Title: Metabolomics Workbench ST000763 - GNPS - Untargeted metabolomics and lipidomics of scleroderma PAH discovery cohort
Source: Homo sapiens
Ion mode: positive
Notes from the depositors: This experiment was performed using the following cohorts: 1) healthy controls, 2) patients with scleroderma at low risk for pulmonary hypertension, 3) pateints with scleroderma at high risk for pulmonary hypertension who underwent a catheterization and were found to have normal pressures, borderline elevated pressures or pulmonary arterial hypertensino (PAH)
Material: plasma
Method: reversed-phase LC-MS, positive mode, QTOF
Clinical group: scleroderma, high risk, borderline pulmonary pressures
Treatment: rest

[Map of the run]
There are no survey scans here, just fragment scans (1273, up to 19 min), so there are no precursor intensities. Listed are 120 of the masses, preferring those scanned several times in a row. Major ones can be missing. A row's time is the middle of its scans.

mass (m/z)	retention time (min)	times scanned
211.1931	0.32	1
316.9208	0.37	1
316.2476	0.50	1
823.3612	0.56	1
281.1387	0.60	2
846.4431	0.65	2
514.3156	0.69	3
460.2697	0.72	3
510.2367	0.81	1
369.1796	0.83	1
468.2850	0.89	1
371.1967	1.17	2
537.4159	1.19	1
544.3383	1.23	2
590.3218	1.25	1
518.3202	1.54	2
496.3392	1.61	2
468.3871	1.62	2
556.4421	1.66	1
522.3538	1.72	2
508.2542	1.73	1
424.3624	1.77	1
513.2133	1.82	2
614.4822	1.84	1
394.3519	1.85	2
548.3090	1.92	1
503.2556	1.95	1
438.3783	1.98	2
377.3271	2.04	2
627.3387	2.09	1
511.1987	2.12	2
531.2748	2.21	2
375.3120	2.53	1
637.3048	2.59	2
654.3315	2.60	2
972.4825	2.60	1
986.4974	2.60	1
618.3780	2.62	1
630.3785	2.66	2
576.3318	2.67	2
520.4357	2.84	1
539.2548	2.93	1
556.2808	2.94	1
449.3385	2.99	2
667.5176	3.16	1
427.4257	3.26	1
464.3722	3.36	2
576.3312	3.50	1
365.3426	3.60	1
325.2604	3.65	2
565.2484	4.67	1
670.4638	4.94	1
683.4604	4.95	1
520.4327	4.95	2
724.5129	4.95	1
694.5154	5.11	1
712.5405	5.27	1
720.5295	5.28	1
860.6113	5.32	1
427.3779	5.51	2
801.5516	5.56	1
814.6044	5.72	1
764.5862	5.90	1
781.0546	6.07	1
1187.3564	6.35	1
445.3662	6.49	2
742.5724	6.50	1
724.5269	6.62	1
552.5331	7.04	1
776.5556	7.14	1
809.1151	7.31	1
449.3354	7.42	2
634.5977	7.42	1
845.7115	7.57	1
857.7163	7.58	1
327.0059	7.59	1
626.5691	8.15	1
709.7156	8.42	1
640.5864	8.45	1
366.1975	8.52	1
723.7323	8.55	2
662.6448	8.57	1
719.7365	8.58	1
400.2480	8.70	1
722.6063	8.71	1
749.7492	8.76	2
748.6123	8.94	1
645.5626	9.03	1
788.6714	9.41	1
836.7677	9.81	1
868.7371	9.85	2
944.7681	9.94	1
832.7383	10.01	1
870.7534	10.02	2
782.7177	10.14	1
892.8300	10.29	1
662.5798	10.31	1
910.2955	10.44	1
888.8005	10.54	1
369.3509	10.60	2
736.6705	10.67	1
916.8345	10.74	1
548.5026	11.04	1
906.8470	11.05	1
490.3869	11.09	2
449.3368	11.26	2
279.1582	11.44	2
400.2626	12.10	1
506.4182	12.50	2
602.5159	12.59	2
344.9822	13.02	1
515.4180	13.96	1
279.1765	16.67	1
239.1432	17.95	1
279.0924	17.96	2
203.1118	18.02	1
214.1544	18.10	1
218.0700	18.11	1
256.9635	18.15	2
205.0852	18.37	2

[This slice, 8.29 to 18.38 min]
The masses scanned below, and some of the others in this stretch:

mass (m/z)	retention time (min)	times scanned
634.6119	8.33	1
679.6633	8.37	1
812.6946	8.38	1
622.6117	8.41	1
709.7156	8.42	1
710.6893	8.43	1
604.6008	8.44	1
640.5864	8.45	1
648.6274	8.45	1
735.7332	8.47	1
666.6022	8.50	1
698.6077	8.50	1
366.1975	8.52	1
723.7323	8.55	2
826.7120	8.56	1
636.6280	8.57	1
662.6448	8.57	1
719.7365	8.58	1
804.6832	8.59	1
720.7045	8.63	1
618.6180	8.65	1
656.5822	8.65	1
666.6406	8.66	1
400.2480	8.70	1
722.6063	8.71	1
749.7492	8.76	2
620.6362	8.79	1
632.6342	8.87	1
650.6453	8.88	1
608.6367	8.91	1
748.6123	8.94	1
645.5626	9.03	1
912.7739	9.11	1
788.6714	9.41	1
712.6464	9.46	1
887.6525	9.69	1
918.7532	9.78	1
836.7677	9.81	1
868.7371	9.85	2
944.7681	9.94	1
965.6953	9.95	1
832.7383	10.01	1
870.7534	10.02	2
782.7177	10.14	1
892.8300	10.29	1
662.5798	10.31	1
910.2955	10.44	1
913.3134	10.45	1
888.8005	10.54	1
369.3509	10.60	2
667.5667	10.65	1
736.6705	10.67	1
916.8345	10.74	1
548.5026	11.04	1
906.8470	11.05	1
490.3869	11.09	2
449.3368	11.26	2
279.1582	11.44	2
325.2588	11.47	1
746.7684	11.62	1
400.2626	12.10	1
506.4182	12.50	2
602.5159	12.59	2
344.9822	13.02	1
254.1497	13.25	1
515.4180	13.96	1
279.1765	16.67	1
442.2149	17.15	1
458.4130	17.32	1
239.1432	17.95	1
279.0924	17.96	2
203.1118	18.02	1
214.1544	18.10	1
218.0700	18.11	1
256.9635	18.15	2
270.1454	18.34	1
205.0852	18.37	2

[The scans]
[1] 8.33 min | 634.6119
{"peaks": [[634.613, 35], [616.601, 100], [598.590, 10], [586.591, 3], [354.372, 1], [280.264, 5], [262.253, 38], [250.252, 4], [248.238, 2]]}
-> Composition C41H80NO3+; not identified further. (p = 1.00).
Annotated peaks:
  m/z 634.613 C41H80NO3+ precursor
  m/z 616.601 C41H78NO2+ (loss of H2O)
  m/z 598.590 C41H76NO+ (loss of 2 H2O)
  m/z 280.264 C18H34NO+
  m/z 262.253 C18H32N+
  m/z 250.252 C17H32N+

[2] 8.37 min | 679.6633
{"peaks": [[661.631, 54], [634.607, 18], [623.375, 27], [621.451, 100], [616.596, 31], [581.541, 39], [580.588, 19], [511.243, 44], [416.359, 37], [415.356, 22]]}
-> Mass differences fit C2H7N to 634.607.

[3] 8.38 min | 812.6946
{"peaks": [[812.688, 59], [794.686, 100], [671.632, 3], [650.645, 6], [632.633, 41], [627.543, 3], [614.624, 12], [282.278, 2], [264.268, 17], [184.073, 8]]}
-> C48H93NO8, [M+H]+: HexCer 18:1;O2/24:0 or an isomer (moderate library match).
Annotated peaks:
  m/z 794.686 C48H92NO7+ (loss of H2O)
  m/z 632.633 C42H82NO2+
  m/z 614.624 C42H80NO+
  m/z 282.278 C18H36NO+
  m/z 264.268 C18H34N+

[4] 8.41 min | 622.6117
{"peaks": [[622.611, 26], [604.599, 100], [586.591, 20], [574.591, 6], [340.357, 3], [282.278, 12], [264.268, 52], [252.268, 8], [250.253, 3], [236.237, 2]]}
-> Lipid: Cer 18:1;O2/22:0 (C40H79NO3, [M+H]+). Double-bond positions are not determined.
Annotated peaks:
  m/z 622.611 C40H80NO3+ precursor
  m/z 604.599 C40H78NO2+ (loss of H2O)
  m/z 586.591 C40H76NO+ (loss of 2 H2O)
  m/z 574.591 C39H76NO+ (loss of CH4O2)
  m/z 282.278 C18H36NO+
  m/z 264.268 C18H34N+
  m/z 252.268 C17H34N+

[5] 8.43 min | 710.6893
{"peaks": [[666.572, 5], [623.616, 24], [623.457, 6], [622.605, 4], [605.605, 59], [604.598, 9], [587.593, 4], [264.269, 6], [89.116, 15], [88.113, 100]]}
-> Fragments with one fitting formula: 88.113 C5H14N+. Formula candidates: C47H88N3O+ 0.13.

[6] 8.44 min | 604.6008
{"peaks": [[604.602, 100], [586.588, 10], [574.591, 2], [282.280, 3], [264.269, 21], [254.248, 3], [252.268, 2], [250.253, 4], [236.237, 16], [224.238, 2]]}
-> Comes out with scan 4, and together they fit one molecule, C40H79NO3, as [M+H]+ there and [M+H-H2O]+ here. That would make the ion C40H78NO2+.
Annotated peaks:
  m/z 604.602 C40H78NO2+ precursor
  m/z 574.591 C39H76NO+ (loss of CH2O)
  m/z 282.280 C18H36NO+
  m/z 264.269 C18H34N+
  m/z 254.248 C16H32NO+
  m/z 252.268 C17H34N+
  m/z 250.253 C17H32N+
  m/z 236.237 C16H30N+
  m/z 224.238 C15H30N+

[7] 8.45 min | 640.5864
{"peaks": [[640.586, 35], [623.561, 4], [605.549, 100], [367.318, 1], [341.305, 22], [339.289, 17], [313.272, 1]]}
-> Fragments are those of a diacylglycerol. Mass fits DG 18:0_18:1, C39H74O5, as [M+NH4]+.
Annotated peaks:
  m/z 640.586 C39H78NO5+ precursor
  m/z 623.561 C39H75O5+ (loss of NH3)
  m/z 605.549 C39H73O4+ (loss of H2O + NH3)
  m/z 341.305 C21H41O3+
  m/z 339.289 C21H39O3+

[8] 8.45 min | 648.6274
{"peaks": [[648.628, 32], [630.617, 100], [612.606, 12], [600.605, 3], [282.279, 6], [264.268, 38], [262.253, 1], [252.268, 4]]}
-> Lipid: Cer 18:1;O2/24:1 (C42H81NO3, [M+H]+). Double-bond positions are not determined.
Annotated peaks:
  m/z 648.628 C42H82NO3+ precursor
  m/z 630.617 C42H80NO2+ (loss of H2O)
  m/z 612.606 C42H78NO+ (loss of 2 H2O)
  m/z 282.279 C18H36NO+
  m/z 264.268 C18H34N+

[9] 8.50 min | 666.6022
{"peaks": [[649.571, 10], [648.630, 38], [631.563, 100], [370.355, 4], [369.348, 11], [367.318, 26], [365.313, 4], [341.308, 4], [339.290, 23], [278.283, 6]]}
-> Fragments are those of a diacylglycerol. Mass fits DG 18:1_20:1, C41H76O5, as [M+NH4]+. Chain lengths come from the fragments; sn-positions and double-bond positions are open.
Annotated peaks:
  m/z 631.563 C41H75O4+ (loss of H2O + NH3)
  m/z 339.290 C21H39O3+
  m/z 278.283 C19H36N+

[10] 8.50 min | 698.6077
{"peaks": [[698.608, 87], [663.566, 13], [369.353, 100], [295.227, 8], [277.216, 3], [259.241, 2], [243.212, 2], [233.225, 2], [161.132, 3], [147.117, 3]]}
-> C45H80NO4+; most likely C45H76O4 as [M+NH4]+. No structure assigned. (p = 0.99).
Annotated peaks:
  m/z 698.608 C45H80NO4+ precursor
  m/z 369.353 C27H45+
  m/z 295.227 C18H31O3+

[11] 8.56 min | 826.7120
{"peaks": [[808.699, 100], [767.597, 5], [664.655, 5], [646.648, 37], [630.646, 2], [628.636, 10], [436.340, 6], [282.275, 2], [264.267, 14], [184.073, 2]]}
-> C49H96NO8+; most likely C49H95NO8 as [M+H]+. No structure assigned. (p = 0.99).
Annotated peaks:
  m/z 808.699 C49H94NO7+ (loss of H2O)
  m/z 646.648 C43H84NO2+
  m/z 628.636 C43H82NO+
  m/z 264.267 C18H34N+

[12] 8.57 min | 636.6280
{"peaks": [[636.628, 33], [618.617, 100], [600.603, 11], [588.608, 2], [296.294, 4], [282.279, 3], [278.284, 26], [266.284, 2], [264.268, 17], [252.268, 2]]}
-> C41H82NO3+; most likely C41H81NO3 as [M+H]+. No structure assigned. (p = 0.99).
Annotated peaks:
  m/z 636.628 C41H82NO3+ precursor
  m/z 618.617 C41H80NO2+ (loss of H2O)
  m/z 278.284 C19H36N+
  m/z 264.268 C18H34N+

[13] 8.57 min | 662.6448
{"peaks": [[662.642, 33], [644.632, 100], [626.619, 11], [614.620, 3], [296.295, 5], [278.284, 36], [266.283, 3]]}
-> Composition C43H84NO3+; not identified further. (p = 1.00).
Annotated peaks:
  m/z 662.642 C43H84NO3+ precursor
  m/z 644.632 C43H82NO2+ (loss of H2O)
  m/z 296.295 C19H38NO+
  m/z 278.284 C19H36N+

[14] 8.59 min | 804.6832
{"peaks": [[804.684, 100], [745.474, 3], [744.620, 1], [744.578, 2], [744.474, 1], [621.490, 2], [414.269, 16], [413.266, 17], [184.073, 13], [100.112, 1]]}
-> Lipid: PC O-38:0 (C46H94NO7P, [M+H]+).
Annotated peaks:
  m/z 804.684 C46H95NO7P+ precursor
  m/z 413.266 C19H42O7P+
  m/z 184.073 C5H15NO4P+

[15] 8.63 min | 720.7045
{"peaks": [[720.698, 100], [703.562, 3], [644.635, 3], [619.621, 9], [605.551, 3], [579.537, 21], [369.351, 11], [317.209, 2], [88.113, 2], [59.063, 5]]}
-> Fragments with one fitting formula: 88.113 C5H14N+. Formula candidates: C50H90NO+ 0.30.

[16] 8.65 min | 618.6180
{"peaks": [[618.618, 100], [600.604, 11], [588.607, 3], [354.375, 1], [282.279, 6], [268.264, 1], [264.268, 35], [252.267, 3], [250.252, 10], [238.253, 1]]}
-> Appears at about the same time as scan 12, and the two masses fit one molecule, C41H81NO3, as [M+H]+ there and [M+H-H2O]+ here. So this ion is probably C41H80NO2+.
Annotated peaks:
  m/z 618.618 C41H80NO2+ precursor
  m/z 588.607 C40H78NO+ (loss of CH2O)
  m/z 282.279 C18H36NO+
  m/z 264.268 C18H34N+
  m/z 250.252 C17H32N+

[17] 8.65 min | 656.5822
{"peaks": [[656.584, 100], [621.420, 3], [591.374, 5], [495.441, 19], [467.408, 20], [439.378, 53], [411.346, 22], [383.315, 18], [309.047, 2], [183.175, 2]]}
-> Level 3: TG 36:0 | C39H74O6 | [M+NH4]+.
Annotated peaks:
  m/z 656.584 C39H78NO6+ precursor
  m/z 495.441 C31H59O4+
  m/z 467.408 C29H55O4+
  m/z 439.378 C27H51O4+
  m/z 411.346 C25H47O4+
  m/z 383.315 C23H43O4+
  m/z 183.175 C12H23O+

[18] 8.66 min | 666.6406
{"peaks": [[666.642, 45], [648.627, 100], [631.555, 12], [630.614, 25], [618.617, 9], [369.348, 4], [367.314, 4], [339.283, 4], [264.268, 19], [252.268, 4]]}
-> Lipid Cer 42:1;O3 (C42H83NO4, [M+H]+); chains and positions are not fixed. (p = 0.98).
Annotated peaks:
  m/z 666.642 C42H84NO4+ precursor
  m/z 648.627 C42H82NO3+ (loss of H2O)
  m/z 618.617 C41H80NO2+ (loss of CH4O2)
  m/z 264.268 C18H34N+
  m/z 252.268 C17H34N+

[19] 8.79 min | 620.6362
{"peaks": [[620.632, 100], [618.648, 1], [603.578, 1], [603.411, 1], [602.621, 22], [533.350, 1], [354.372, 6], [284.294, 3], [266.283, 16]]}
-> Composition C41H82NO2+; not identified further. (p = 1.00).
Possible structures for C41H81NO2 [M+H]+ (probability):
  CCCCCCCCCCCCCC=CC(O)C(C)NC(=O)CCCCCCCCCCCCCCCCCCCCCC (in silico), p=0.21
  not listed, p=0.79
Annotated peaks:
  m/z 620.632 C41H82NO2+ precursor
  m/z 602.621 C41H80NO+ (loss of H2O)
  m/z 354.372 C23H48NO+
  m/z 284.294 C18H38NO+
  m/z 266.283 C18H36N+

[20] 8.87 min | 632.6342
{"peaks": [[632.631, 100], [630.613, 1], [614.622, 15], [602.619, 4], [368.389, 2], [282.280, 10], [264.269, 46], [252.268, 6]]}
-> Composition C42H82NO2+; not identified further. (p = 1.00). Likely class: Sphingolipids.
Annotated peaks:
  m/z 632.631 C42H82NO2+ precursor
  m/z 614.622 C42H80NO+ (loss of H2O)
  m/z 368.389 C24H50NO+
  m/z 282.280 C18H36NO+
  m/z 264.269 C18H34N+
  m/z 252.268 C17H34N+

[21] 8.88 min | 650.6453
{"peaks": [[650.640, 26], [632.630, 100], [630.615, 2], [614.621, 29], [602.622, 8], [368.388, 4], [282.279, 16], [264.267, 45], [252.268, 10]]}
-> Fragments are those of a ceramide. Mass fits Cer 18:1;O2/24:0, C42H83NO3, as [M+H]+.
Annotated peaks:
  m/z 650.640 C42H84NO3+ precursor
  m/z 614.621 C42H80NO+ (loss of 2 H2O)
  m/z 602.622 C41H80NO+ (loss of CH4O2)
  m/z 368.388 C24H50NO+
  m/z 282.279 C18H36NO+
  m/z 264.267 C18H34N+
  m/z 252.268 C17H34N+

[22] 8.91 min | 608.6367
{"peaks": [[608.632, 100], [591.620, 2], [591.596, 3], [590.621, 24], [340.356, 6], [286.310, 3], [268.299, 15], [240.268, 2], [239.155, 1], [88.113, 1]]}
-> C40H82NO2+; most likely C40H81NO2 as [M+H]+. No structure assigned. (p = 0.98). Likely class: Fatty Acyls.
Annotated peaks:
  m/z 608.632 C40H82NO2+ precursor
  m/z 590.621 C40H80NO+ (loss of H2O)
  m/z 340.356 C22H46NO+
  m/z 286.310 C18H40NO+
  m/z 268.299 C18H38N+
  m/z 240.268 C16H34N+
  m/z 88.113 C5H14N+

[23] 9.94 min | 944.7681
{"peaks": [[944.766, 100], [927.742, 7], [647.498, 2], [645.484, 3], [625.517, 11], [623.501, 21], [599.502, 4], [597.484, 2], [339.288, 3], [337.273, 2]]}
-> [M+NH4]+ of TG 58:10, C61H98O6 (rule-based lipid annotation). Only the total of carbons and double bonds is known.
Annotated peaks:
  m/z 944.766 C61H102NO6+ precursor
  m/z 927.742 C61H99O6+ (loss of NH3)
  m/z 645.484 C43H65O4+
  m/z 625.517 C41H69O4+
  m/z 623.501 C41H67O4+
  m/z 599.502 C39H67O4+
  m/z 339.288 C21H39O3+
  m/z 337.273 C21H37O3+

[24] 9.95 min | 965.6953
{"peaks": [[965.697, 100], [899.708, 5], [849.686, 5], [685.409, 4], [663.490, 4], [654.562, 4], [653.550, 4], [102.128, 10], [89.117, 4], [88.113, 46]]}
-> Comes out with scan 23, and together they fit one molecule, C61H98O6, as [M+NH4]+ there and [M+K]+ here. That would make the ion C61H98KO6+.

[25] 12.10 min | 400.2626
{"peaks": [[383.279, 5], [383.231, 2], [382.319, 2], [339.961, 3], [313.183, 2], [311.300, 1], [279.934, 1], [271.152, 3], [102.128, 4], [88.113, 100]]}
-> Fragments with one fitting formula: 88.113 C5H14N+. Formula candidates: C28H34NO+ 0.88. If right, neutral C28H33NO, [M+H]+.

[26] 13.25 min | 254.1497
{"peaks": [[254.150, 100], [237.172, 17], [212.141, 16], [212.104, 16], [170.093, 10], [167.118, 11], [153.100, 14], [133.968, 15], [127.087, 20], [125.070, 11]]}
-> Mass differences fit C3H6 to 212.104. Fragments with one fitting formula: 127.087 C6H11N2O+.

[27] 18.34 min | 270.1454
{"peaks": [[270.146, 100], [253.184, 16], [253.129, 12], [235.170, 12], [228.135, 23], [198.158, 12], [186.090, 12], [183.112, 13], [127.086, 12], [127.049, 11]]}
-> Mass differences fit C2H2O to 228.135.

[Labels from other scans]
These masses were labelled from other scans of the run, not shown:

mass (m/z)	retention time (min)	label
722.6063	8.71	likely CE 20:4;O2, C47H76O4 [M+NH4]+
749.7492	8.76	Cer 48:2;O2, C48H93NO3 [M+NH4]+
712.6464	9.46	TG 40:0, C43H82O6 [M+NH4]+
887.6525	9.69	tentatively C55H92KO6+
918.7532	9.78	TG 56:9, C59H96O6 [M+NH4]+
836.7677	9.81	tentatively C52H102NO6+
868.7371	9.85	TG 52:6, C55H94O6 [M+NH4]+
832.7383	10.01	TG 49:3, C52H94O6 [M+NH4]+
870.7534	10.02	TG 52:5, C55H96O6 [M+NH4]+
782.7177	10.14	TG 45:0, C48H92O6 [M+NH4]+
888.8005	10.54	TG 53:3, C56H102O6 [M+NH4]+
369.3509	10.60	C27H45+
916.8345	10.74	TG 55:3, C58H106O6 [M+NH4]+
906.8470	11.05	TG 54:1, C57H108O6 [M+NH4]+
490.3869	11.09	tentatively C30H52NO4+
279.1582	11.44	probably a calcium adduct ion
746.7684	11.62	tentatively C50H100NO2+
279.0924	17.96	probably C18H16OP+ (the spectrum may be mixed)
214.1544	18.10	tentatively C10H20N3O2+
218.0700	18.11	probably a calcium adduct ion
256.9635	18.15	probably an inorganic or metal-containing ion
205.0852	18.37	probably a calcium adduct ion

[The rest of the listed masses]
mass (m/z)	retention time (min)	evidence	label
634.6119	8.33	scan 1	C41H80NO3+
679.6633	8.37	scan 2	unknown
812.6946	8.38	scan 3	tentatively HexCer 18:1;O2/24:0 or an isomer, C48H93NO8 [M+H]+
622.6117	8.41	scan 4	Cer 18:1;O2/22:0, C40H79NO3 [M+H]+
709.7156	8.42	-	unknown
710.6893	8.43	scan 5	unknown
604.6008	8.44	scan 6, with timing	probably [M+H-H2O]+ of the molecule that gives 622.6117 (Cer 18:1;O2/22:0)
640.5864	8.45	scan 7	DG 18:0_18:1, C39H74O5 [M+NH4]+
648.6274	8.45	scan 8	Cer 18:1;O2/24:1, C42H81NO3 [M+H]+
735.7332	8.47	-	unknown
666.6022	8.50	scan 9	DG 18:1_20:1, C41H76O5 [M+NH4]+
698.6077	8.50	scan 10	probably C45H76O4 [M+NH4]+
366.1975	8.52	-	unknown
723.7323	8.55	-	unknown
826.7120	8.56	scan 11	probably C49H95NO8 [M+H]+
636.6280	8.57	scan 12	probably C41H81NO3 [M+H]+
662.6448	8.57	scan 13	C43H84NO3+
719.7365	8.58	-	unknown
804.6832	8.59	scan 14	PC O-38:0, C46H94NO7P [M+H]+
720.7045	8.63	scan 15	unknown
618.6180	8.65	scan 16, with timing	probably [M+H-H2O]+ of the molecule that gives 636.6280 (C41H81NO3)
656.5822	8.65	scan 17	TG 36:0, C39H74O6 [M+NH4]+
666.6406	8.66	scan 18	Cer 42:1;O3, C42H83NO4 [M+H]+
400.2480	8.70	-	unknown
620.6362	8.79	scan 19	C41H82NO2+
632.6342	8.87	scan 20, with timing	probably [M+H-H2O]+ of the molecule that gives 650.6453 (Cer 18:1;O2/24:0)
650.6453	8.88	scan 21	Cer 18:1;O2/24:0, C42H83NO3 [M+H]+
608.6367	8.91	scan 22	probably C40H81NO2 [M+H]+
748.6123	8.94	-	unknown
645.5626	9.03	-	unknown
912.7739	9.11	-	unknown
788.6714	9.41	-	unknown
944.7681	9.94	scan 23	TG 58:10, C61H98O6 [M+NH4]+
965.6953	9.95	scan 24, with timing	probably [M+K]+ of the molecule that gives 944.7681 (TG 58:10)
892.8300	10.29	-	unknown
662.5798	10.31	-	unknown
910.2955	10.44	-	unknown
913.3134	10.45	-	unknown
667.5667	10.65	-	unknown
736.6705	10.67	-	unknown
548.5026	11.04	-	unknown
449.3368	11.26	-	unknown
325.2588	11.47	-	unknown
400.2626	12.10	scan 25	unknown
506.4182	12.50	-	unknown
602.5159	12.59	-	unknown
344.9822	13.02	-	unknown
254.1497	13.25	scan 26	unknown
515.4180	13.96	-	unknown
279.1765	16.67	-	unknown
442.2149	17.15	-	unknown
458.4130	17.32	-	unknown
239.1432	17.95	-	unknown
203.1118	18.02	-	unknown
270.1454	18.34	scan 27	unknown

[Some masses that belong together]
- At 8.41 min, 2 masses probably come from one molecule, Cer 18:1;O2/22:0 (C40H79NO3): 622.6117 [M+H]+ and 604.6008 [M+H-H2O]+.
- At 8.57 min, 2 masses probably come from one molecule, C41H81NO3: 636.6280 [M+H]+ and 618.6180 [M+H-H2O]+.
- At 8.88 min, 2 masses probably come from one molecule, Cer 18:1;O2/24:0 (C42H83NO3): 650.6453 [M+H]+ and 632.6342 [M+H-H2O]+.
- At 9.94 min, 2 masses probably come from one molecule, TG 58:10 (C61H98O6): 944.7681 [M+NH4]+ and 965.6953 [M+K]+.